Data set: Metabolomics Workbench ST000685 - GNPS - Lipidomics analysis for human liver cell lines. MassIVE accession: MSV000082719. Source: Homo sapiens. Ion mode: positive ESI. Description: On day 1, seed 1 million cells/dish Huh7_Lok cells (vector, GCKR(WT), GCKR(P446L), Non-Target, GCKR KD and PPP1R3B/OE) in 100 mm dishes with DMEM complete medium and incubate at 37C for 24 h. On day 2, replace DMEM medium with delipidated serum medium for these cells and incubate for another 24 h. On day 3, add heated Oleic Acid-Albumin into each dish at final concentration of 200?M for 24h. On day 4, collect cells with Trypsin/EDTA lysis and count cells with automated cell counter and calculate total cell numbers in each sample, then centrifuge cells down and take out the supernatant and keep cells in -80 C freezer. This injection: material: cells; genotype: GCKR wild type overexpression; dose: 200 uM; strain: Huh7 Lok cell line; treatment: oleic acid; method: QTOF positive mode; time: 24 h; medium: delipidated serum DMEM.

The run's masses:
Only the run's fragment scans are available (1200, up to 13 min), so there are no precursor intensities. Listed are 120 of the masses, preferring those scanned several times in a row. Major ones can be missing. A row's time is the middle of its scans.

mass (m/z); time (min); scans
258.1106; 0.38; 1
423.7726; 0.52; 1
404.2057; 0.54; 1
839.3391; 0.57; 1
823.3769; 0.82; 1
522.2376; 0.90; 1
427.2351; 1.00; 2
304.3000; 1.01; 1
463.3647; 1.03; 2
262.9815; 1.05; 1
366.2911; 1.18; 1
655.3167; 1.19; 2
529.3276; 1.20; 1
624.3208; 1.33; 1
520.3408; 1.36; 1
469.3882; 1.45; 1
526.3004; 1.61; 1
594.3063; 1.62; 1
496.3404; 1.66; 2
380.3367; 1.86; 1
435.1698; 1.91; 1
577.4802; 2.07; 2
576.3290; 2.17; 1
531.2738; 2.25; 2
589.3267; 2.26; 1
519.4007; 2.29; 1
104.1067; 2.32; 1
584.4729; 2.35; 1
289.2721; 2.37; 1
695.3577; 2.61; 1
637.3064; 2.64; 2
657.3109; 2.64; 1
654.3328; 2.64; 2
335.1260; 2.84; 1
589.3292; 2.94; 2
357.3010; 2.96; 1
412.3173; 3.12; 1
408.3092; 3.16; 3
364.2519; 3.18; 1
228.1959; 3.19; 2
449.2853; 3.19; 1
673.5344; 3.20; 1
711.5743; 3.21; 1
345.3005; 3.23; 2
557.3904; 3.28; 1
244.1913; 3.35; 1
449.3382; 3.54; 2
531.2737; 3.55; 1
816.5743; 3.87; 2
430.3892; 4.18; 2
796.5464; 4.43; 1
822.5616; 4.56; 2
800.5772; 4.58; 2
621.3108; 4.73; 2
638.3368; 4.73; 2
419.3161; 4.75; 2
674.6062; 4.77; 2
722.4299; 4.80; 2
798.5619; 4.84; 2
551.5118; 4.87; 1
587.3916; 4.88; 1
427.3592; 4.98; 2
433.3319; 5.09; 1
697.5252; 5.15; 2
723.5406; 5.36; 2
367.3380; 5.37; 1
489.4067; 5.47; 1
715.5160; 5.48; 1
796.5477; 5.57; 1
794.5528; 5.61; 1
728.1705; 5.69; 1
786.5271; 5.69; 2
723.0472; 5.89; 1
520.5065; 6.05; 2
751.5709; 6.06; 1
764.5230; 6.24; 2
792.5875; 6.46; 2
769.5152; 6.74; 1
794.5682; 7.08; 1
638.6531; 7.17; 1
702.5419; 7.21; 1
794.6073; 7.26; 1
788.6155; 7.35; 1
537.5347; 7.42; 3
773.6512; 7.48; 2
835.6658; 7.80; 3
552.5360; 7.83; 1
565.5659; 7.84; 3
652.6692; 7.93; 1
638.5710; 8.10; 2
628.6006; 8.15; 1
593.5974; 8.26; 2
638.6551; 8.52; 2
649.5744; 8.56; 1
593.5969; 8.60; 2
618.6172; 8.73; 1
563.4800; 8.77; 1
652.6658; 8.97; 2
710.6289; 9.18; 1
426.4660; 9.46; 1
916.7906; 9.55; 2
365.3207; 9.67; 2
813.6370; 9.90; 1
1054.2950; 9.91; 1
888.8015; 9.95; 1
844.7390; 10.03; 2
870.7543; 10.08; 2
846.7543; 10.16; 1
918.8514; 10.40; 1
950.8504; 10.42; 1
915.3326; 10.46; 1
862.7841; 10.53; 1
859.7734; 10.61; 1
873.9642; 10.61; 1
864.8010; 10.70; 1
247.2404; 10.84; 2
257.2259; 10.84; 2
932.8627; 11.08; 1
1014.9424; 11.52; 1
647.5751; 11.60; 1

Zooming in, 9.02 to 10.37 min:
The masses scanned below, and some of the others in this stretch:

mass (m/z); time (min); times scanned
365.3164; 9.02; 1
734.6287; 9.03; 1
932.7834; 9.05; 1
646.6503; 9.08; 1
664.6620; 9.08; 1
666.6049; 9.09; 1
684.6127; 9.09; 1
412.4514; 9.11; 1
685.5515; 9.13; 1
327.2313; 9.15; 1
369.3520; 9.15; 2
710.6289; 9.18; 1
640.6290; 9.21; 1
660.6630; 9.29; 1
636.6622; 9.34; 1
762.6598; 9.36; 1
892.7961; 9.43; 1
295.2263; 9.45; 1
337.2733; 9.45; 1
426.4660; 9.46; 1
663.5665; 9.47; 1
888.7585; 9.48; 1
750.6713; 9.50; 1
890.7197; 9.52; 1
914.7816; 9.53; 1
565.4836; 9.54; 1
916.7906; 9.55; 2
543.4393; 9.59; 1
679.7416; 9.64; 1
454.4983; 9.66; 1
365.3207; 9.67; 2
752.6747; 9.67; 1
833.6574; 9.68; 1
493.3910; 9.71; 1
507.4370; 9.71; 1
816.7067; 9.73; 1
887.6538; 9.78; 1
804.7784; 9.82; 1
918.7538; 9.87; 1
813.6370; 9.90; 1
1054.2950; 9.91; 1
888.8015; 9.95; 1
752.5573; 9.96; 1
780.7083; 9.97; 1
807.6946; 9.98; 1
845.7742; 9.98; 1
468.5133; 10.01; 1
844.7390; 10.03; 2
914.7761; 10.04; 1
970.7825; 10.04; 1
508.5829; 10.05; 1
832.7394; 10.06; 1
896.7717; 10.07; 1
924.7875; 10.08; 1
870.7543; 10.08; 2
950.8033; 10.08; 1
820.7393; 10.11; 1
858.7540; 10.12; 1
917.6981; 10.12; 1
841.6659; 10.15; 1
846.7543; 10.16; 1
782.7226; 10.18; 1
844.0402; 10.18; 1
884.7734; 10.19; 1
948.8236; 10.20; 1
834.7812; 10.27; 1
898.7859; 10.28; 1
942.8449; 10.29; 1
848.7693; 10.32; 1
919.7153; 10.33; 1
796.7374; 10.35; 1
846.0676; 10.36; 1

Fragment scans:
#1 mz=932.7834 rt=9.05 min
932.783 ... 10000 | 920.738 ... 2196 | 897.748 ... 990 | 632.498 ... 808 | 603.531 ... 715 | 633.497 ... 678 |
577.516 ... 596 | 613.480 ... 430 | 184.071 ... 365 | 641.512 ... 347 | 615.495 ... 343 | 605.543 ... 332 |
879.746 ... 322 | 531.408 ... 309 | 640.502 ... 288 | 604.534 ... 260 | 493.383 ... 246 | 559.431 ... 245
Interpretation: Precursor loses H2O + NH3 to 897.748. No confident formula. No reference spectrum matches.

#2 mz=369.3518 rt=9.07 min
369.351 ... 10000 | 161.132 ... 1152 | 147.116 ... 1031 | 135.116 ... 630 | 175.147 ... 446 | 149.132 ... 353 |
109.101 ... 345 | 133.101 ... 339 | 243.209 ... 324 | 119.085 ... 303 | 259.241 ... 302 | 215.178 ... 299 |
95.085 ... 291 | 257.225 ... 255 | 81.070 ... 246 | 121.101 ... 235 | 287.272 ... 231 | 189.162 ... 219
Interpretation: Ion formula C27H45+; adduct and structure open. May be an in-source fragment.
Assigned peaks: m/z 369.351 C27H45+ (precursor) | m/z 287.272 C21H35+ loss of C6H10 | m/z 259.241 C19H31+ | m/z 257.225 C19H29+ | m/z 243.209 C18H27+ | m/z 215.178 C16H23+ | m/z 175.147 C13H19+ | m/z 161.132 C12H17+ | m/z 149.132 C11H17+ | m/z 147.116 C11H15+ | m/z 135.116 C10H15+ | m/z 133.101 C10H13+ | m/z 121.101 C9H13+ | m/z 119.085 C9H11+ | m/z 109.101 C8H13+ | m/z 95.085 C7H11+ | m/z 81.070 C6H9+

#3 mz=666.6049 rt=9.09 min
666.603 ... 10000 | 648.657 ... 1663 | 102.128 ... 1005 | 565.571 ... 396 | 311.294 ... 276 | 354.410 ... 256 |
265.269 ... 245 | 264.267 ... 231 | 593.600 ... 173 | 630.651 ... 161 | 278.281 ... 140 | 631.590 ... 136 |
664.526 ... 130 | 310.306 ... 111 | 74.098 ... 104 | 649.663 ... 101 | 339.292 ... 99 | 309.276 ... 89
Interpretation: Best ion formula, uncertain: C41H80NO5+. This scan alone may not settle the call.

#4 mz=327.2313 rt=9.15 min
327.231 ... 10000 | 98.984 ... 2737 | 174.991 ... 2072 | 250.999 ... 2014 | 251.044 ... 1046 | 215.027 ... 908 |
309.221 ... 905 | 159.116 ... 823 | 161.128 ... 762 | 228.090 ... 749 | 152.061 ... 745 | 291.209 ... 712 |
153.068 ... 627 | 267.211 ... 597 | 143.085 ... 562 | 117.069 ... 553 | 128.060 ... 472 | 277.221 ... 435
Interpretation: Best ion formula, uncertain: C22H31O2+.

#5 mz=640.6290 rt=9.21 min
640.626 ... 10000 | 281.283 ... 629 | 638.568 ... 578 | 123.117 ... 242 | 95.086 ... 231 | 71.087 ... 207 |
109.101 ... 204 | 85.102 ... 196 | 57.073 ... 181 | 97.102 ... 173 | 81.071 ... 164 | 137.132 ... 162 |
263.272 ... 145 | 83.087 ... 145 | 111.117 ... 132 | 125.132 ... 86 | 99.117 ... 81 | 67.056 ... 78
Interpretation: Small ions: 137.132 C10H17+, 125.132 C9H17+, 123.117 C9H15+, 111.117 C8H15+, 109.101 C8H13+, 99.117 C7H15+, 97.102 C7H13+, 95.086 C7H11+. No confident formula. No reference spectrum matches.

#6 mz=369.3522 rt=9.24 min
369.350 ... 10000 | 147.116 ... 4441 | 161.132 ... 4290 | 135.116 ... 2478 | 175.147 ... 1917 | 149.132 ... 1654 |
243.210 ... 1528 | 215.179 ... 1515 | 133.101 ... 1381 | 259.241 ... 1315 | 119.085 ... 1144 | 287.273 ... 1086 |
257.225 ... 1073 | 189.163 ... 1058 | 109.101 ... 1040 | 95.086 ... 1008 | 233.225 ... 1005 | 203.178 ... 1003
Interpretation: Ion formula C27H45+; adduct and structure open.
Assigned peaks: m/z 369.350 C27H45+ (precursor) | m/z 287.273 C21H35+ loss of C6H10 | m/z 259.241 C19H31+ | m/z 257.225 C19H29+ | m/z 243.210 C18H27+ | m/z 233.225 C17H29+ | m/z 215.179 C16H23+ | m/z 203.178 C15H23+ | m/z 189.163 C14H21+ | m/z 175.147 C13H19+ | m/z 161.132 C12H17+ | m/z 149.132 C11H17+ | m/z 147.116 C11H15+ | m/z 135.116 C10H15+ | m/z 133.101 C10H13+ | m/z 119.085 C9H11+ | m/z 109.101 C8H13+ | m/z 95.086 C7H11+

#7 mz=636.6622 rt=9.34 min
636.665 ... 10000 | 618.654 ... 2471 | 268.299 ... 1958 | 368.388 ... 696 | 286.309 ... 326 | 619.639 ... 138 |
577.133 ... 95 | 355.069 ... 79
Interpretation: [M+H]+ of C42H85NO2; a weak lead is N-[(2S,3R)-3-hydroxyoctadecan-2-yl]tetracosanamide, CCCCCCCCCCCCCCCCCCCCCCCC(=O)NC(C)C(O)CCCCCCCCCCCCCCC or something close to it.
Assigned peaks: m/z 636.665 C42H86NO2+ (precursor) | m/z 619.639 C42H83O2+ loss of NH3 | m/z 618.654 C42H84NO+ loss of H2O | m/z 368.388 C24H50NO+ | m/z 286.309 C18H40NO+ | m/z 268.299 C18H38N+

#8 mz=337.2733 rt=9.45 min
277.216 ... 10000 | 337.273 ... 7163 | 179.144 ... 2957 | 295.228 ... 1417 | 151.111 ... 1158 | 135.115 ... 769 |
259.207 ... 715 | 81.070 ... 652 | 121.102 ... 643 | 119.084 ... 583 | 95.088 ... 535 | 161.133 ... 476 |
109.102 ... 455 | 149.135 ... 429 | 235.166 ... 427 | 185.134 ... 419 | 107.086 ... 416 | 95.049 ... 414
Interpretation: Likely the lipid FA 21:3;O (C21H36O3, [M+H]+).
Assigned peaks: m/z 337.273 C21H37O3+ (precursor) | m/z 295.228 C18H31O3+ loss of C3H6 | m/z 277.216 C18H29O2+ loss of C3H8O | m/z 161.133 C12H17+ | m/z 151.111 C10H15O+ | m/z 109.102 C8H13+ | m/z 107.086 C8H11+ | m/z 95.049 C6H7O+ | m/z 81.070 C6H9+

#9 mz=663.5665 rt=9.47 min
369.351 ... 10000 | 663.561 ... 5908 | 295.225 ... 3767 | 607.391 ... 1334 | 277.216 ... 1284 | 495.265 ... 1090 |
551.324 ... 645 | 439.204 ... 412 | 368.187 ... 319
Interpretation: Formula candidates: C40H75N2O5+, score 0.35. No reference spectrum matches.

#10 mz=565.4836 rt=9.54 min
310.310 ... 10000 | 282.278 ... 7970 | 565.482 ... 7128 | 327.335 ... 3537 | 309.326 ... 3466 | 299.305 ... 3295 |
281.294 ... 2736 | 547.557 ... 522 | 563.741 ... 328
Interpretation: Formula candidates: C36H61N4O+, score 0.45. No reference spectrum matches.

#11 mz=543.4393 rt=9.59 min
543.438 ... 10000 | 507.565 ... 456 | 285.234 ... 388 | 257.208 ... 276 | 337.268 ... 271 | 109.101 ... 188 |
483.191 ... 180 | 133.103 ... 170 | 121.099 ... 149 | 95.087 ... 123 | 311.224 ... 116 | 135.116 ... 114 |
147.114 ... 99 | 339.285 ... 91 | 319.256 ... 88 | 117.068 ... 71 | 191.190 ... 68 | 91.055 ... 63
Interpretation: Small ions: 135.116 C10H15+, 109.101 C8H13+. No confident formula. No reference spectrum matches.

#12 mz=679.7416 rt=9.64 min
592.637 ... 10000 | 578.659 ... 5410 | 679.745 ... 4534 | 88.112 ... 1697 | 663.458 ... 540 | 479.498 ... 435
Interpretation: Small ions: 88.112 C5H14N+. Formula candidates: C45H95N2O+, score 0.26. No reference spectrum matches.

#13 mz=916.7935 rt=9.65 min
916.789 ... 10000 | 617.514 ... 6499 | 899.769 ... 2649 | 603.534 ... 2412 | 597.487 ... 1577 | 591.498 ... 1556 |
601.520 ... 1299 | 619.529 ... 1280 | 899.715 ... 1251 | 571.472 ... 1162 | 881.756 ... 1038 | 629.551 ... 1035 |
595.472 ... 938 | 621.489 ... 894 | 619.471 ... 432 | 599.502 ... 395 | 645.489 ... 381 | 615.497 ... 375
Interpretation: Ion C57H106NO7+, likely [M+NH4]+ of C57H102O7; structure open.
Assigned peaks: m/z 916.789 C57H106NO7+ (precursor) | m/z 899.769 C57H103O7+ loss of NH3 | m/z 881.756 C57H101O6+ loss of H2O + NH3 | m/z 629.551 C41H73O4+ | m/z 619.529 C39H71O5+ | m/z 617.514 C39H69O5+ | m/z 615.497 C39H67O5+ | m/z 603.534 C39H71O4+ | m/z 601.520 C39H69O4+ | m/z 599.502 C39H67O4+ | m/z 591.498 C37H67O5+ | m/z 571.472 C37H63O4+

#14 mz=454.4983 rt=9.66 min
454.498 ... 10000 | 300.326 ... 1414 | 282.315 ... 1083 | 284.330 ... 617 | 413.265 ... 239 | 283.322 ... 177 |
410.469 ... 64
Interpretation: Ion C30H64NO+, likely [M]+ of C30H64NO; structure open.
Assigned peaks: m/z 454.498 C30H64NO+ (precursor) | m/z 410.469 C28H60N+ loss of C2H4O | m/z 300.326 C19H42NO+ | m/z 284.330 C19H42N+ | m/z 282.315 C19H40N+

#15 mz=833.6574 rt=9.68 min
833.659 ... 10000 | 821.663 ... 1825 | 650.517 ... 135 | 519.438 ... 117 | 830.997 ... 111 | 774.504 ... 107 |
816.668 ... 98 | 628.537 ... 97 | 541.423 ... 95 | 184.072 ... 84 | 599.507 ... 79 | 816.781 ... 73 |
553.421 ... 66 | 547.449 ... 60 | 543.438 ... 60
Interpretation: Best ion formula, uncertain: C52H90NaO6+.

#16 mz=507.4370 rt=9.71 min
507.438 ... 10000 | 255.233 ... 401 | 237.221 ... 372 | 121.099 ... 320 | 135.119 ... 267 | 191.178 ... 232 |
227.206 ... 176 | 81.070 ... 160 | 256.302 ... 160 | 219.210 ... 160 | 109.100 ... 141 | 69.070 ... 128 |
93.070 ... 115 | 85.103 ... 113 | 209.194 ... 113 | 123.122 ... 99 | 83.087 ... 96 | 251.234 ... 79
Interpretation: Best ion formula, uncertain: C32H59O4+. This scan alone may not settle the call.

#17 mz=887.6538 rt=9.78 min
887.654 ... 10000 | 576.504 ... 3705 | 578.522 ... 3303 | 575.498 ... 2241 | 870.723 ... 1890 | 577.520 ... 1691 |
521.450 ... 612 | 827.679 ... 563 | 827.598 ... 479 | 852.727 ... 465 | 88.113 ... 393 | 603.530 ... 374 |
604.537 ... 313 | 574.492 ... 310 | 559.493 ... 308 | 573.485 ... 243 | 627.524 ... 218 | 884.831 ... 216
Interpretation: Best ion formula, uncertain: C55H92KO6+.
Assigned peaks: m/z 887.654 C55H92KO6+ (precursor) | m/z 827.598 C52H84KO5+ loss of C3H8O | m/z 627.524 C43H72K+ | m/z 603.530 C39H71O4+ | m/z 577.520 C37H69O4+ | m/z 576.504 C39H69K+• | m/z 573.485 C37H65O4+ | m/z 559.493 C33H67O6+ | m/z 521.450 C35H62K+

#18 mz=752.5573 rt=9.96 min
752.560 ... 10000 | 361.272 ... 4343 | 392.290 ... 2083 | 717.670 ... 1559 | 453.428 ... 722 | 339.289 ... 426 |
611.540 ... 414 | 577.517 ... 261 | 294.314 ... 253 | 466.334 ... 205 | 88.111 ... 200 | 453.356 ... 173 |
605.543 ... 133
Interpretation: Likely the lipid PE O-38:5 (C43H78NO7P, [M+H]+).
Assigned peaks: m/z 752.560 C43H79NO7P+ (precursor) | m/z 611.540 C41H71O3+ | m/z 577.517 C37H69O4+ | m/z 453.428 C29H57O3+ | m/z 392.290 C20H43NO4P+ | m/z 361.272 C23H37O3+ | m/z 339.289 C21H39O3+ | m/z 294.314 C20H40N+ | m/z 88.111 C5H14N+

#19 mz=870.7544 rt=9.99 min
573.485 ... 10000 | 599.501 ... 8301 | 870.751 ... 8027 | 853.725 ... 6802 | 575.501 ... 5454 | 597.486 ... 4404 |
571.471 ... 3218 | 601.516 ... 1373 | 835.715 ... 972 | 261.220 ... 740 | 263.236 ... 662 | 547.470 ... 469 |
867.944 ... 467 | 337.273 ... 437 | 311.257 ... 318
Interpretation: Lipid: TG 52:5 (C55H96O6, [M+NH4]+).
Assigned peaks: m/z 870.751 C55H100NO6+ (precursor) | m/z 853.725 C55H97O6+ loss of NH3 | m/z 835.715 C55H95O5+ loss of H2O + NH3 | m/z 601.516 C39H69O4+ | m/z 599.501 C39H67O4+ | m/z 597.486 C39H65O4+ | m/z 575.501 C37H67O4+ | m/z 573.485 C37H65O4+ | m/z 571.471 C37H63O4+ | m/z 547.470 C35H63O4+ | m/z 337.273 C21H37O3+ | m/z 263.236 C18H31O+ | m/z 261.220 C18H29O+

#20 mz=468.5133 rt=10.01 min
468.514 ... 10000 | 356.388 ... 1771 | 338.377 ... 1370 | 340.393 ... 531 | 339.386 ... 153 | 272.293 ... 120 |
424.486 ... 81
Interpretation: Ion C31H66NO+, likely [M]+ of C31H66NO; structure open.
Assigned peaks: m/z 468.514 C31H66NO+ (precursor) | m/z 424.486 C29H62N+ loss of C2H4O | m/z 356.388 C23H50NO+ | m/z 340.393 C23H50N+ | m/z 338.377 C23H48N+ | m/z 272.293 C17H38NO+

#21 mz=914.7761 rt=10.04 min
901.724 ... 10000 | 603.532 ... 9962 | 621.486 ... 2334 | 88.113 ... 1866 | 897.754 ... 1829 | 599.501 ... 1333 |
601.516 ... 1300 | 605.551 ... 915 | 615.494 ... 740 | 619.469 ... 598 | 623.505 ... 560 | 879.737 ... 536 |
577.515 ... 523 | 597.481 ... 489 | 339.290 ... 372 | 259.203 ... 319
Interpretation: Ion formula C57H104NO7+; adduct and structure open. Class: Glycerolipids.
Assigned peaks: m/z 897.754 C57H101O7+ loss of NH3 | m/z 879.737 C57H99O6+ loss of H2O + NH3 | m/z 615.494 C39H67O5+ | m/z 603.532 C39H71O4+ | m/z 601.516 C39H69O4+ | m/z 599.501 C39H67O4+ | m/z 577.515 C37H69O4+

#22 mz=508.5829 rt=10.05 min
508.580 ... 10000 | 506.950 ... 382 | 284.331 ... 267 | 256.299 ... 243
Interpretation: Best ion formula, uncertain: C35H74N+.
Structure candidates, most likely first: N-hexadecyl-N-methyloctadecan-1-amine, CCCCCCCCCCCCCCCCCCN(C)CCCCCCCCCCCCCCCC as [M+H]+ 0.33 | heptadecyl-hexadecyl-dimethylazanium, CCCCCCCCCCCCCCCCC[N+](C)(C)CCCCCCCCCCCCCCCC as [M]+ 0.04 | not listed 0.63
Assigned peaks: m/z 508.580 C35H74N+ (precursor) | m/z 284.331 C19H42N+ | m/z 256.299 C17H38N+

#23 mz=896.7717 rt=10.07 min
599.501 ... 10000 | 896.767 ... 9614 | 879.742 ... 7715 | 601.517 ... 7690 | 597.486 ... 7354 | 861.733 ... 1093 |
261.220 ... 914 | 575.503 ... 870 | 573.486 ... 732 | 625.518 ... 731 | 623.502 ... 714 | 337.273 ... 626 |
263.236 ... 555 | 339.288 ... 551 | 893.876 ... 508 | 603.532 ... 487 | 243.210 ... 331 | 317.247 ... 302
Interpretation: triacylglycerol; TG 54:6; C57H98O6; [M+NH4]+.
Assigned peaks: m/z 896.767 C57H102NO6+ (precursor) | m/z 879.742 C57H99O6+ loss of NH3 | m/z 861.733 C57H97O5+ loss of H2O + NH3 | m/z 625.518 C41H69O4+ | m/z 623.502 C41H67O4+ | m/z 603.532 C39H71O4+ | m/z 601.517 C39H69O4+ | m/z 599.501 C39H67O4+ | m/z 597.486 C39H65O4+ | m/z 575.503 C37H67O4+ | m/z 573.486 C37H65O4+ | m/z 339.288 C21H39O3+ | m/z 337.273 C21H37O3+ | m/z 263.236 C18H31O+ | m/z 261.220 C18H29O+

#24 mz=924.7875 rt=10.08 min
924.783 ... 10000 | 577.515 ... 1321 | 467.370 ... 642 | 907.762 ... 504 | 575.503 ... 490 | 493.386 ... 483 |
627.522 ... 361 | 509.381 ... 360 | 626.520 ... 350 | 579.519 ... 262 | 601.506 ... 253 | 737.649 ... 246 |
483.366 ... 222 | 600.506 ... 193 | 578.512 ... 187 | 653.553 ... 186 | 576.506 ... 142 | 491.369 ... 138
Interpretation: Best ion formula, uncertain: C59H104NO6+. The selected precursor is its M+2 isotope peak.

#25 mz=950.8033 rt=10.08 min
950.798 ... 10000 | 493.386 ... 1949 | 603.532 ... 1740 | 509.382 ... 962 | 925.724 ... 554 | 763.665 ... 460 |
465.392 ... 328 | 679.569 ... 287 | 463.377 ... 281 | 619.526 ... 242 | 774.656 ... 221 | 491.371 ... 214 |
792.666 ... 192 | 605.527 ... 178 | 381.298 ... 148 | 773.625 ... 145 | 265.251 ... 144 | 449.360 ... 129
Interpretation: Best ion formula, uncertain: C61H106NO6+. The selected precursor is its M+2 isotope peak.

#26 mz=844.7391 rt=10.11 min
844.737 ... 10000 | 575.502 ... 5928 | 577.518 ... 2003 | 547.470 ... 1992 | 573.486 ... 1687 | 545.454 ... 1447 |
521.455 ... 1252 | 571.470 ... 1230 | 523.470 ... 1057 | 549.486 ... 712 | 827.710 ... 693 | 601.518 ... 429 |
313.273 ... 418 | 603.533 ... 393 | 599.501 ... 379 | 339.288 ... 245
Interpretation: triacylglycerol; TG 50:4; C53H94O6; [M+NH4]+.
Assigned peaks: m/z 844.737 C53H98NO6+ (precursor) | m/z 827.710 C53H95O6+ loss of NH3 | m/z 603.533 C39H71O4+ | m/z 601.518 C39H69O4+ | m/z 599.501 C39H67O4+ | m/z 577.518 C37H69O4+ | m/z 575.502 C37H67O4+ | m/z 573.486 C37H65O4+ | m/z 571.470 C37H63O4+ | m/z 549.486 C35H65O4+ | m/z 547.470 C35H63O4+ | m/z 545.454 C35H61O4+ | m/z 523.470 C33H63O4+ | m/z 521.455 C33H61O4+ | m/z 339.288 C21H39O3+ | m/z 313.273 C19H37O3+

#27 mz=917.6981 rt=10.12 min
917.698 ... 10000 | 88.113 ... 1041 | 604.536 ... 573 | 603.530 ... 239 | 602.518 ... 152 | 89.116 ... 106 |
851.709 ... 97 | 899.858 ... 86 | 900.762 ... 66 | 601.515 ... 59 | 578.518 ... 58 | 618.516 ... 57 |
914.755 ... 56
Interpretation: Appears at about the same time as scan 23, and the two masses fit one molecule, C57H98O6, as [M+NH4]+ there and [M+K]+ here. That would make the ion C57H98KO6+.

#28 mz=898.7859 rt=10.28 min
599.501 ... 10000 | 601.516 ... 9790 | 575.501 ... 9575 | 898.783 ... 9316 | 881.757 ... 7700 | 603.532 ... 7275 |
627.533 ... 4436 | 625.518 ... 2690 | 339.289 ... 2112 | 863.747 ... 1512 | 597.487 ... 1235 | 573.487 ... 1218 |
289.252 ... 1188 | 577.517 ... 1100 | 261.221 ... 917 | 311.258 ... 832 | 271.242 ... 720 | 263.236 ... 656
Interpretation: triacylglycerol; TG 54:5; C57H100O6; [M+NH4]+. Only the total of carbons and double bonds is known.
Assigned peaks: m/z 898.783 C57H104NO6+ (precursor) | m/z 881.757 C57H101O6+ loss of NH3 | m/z 863.747 C57H99O5+ loss of H2O + NH3 | m/z 627.533 C41H71O4+ | m/z 625.518 C41H69O4+ | m/z 603.532 C39H71O4+ | m/z 601.516 C39H69O4+ | m/z 599.501 C39H67O4+ | m/z 597.487 C39H65O4+ | m/z 577.517 C37H69O4+ | m/z 575.501 C37H67O4+ | m/z 573.487 C37H65O4+ | m/z 339.289 C21H39O3+ | m/z 311.258 C19H35O3+ | m/z 289.252 C20H33O+ | m/z 271.242 C20H31+ | m/z 263.236 C18H31O+ | m/z 261.221 C18H29O+

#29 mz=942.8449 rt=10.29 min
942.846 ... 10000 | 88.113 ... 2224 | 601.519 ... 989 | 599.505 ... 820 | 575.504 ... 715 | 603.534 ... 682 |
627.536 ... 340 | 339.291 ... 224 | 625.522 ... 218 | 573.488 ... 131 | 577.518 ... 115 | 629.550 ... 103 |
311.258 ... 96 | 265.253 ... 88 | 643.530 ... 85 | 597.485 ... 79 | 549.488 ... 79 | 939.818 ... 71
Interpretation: Best ion formula, uncertain: C60H112NO6+.
Assigned peaks: m/z 942.846 C60H112NO6+ (precursor) | m/z 629.550 C41H73O4+ | m/z 627.536 C41H71O4+ | m/z 603.534 C39H71O4+ | m/z 601.519 C39H69O4+ | m/z 599.505 C39H67O4+ | m/z 577.518 C37H69O4+ | m/z 575.504 C37H67O4+ | m/z 573.488 C37H65O4+ | m/z 311.258 C19H35O3+

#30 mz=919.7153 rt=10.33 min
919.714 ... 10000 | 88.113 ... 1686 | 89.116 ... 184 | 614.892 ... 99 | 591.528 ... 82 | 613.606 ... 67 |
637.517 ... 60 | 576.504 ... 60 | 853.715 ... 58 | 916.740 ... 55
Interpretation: Comes out with scan 28, and the two masses fit one molecule, C57H100O6, as [M+NH4]+ there and [M+K]+ here. So this ion is probably C57H100KO6+.

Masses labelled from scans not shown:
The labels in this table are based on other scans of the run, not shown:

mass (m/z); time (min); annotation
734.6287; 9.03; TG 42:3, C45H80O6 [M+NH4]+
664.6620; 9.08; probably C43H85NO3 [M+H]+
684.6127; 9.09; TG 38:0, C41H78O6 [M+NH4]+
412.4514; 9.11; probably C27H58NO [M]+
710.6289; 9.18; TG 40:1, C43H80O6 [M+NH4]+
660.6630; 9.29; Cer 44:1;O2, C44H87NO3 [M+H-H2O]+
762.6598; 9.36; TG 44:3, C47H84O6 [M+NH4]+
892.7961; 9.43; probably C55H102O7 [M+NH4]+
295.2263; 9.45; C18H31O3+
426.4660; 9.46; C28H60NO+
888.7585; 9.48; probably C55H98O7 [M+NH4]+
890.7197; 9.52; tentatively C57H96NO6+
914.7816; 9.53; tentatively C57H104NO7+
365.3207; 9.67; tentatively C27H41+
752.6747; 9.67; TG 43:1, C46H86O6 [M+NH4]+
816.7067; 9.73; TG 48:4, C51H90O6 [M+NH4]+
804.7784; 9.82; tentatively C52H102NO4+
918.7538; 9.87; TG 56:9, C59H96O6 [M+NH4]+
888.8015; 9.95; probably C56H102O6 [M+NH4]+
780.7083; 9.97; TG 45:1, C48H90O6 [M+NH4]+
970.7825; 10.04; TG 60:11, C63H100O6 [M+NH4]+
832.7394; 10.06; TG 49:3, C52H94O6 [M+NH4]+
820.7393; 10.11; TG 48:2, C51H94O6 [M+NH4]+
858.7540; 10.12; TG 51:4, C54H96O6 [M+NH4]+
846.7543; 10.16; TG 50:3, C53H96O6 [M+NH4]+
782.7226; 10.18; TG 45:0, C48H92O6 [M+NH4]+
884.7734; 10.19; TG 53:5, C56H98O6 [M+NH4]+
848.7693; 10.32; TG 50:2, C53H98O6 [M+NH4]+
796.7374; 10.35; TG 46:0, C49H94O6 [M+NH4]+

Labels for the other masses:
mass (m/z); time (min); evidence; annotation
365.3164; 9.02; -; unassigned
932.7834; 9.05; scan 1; unassigned
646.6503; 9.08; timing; probably [M+H-H2O]+ of the molecule that gives 664.6620 (C43H85NO3)
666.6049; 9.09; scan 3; tentatively C41H80NO5+
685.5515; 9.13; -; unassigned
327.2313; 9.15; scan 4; tentatively C22H31O2+
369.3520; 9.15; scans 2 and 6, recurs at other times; C27H45+ (perhaps background, or a peak's tail)
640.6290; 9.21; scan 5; unassigned
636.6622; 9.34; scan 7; tentatively N-[(2S,3R)-3-hydroxyoctadecan-2-yl]tetracosanamide or an isomer, C42H85NO2 [M+H]+
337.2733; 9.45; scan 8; likely FA 21:3;O, C21H36O3 [M+H]+
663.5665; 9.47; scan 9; unassigned
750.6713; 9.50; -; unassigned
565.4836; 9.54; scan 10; unassigned
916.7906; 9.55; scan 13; probably C57H102O7 [M+NH4]+
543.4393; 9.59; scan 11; unassigned
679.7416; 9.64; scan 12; unassigned
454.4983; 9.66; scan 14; probably C30H64NO [M]+
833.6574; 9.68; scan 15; tentatively C52H90NaO6+
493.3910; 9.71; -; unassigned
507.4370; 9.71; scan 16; tentatively C32H59O4+
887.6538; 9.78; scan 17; tentatively C55H92KO6+
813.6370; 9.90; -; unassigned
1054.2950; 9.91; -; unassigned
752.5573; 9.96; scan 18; likely PE O-38:5, C43H78NO7P [M+H]+
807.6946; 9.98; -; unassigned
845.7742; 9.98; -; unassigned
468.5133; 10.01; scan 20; probably C31H66NO [M]+
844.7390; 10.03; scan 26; TG 50:4, C53H94O6 [M+NH4]+
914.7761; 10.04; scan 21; C57H104NO7+
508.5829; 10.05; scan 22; tentatively C35H74N+
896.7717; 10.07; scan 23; TG 54:6, C57H98O6 [M+NH4]+
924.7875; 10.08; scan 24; perhaps an isotope peak of C59H104NO6+
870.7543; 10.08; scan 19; TG 52:5, C55H96O6 [M+NH4]+
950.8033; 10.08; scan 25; perhaps an isotope peak of C61H106NO6+
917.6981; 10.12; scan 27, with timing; probably [M+K]+ of the molecule that gives 896.7717 (TG 54:6)
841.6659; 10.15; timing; probably [M+K]+ of the molecule that gives 820.7393 (TG 48:2)
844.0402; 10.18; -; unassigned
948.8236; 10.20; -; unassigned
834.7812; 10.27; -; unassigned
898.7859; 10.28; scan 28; TG 54:5, C57H100O6 [M+NH4]+
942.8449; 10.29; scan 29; tentatively C60H112NO6+
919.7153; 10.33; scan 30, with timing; probably [M+K]+ of the molecule that gives 898.7859 (TG 54:5)
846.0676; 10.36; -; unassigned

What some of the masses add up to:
- At 9.08 min, 2 masses probably come from one molecule, C43H85NO3: 664.6620 [M+H]+ and 646.6503 [M+H-H2O]+.
- At 10.07 min, 2 masses probably come from one molecule, TG 54:6 (C57H98O6): 896.7717 [M+NH4]+ and 917.6981 [M+K]+.
- At 10.11 min, 2 masses probably come from one molecule, TG 48:2 (C51H94O6): 820.7393 [M+NH4]+ and 841.6659 [M+K]+.
- At 10.28 min, 2 masses probably come from one molecule, TG 54:5 (C57H100O6): 898.7859 [M+NH4]+ and 919.7153 [M+K]+.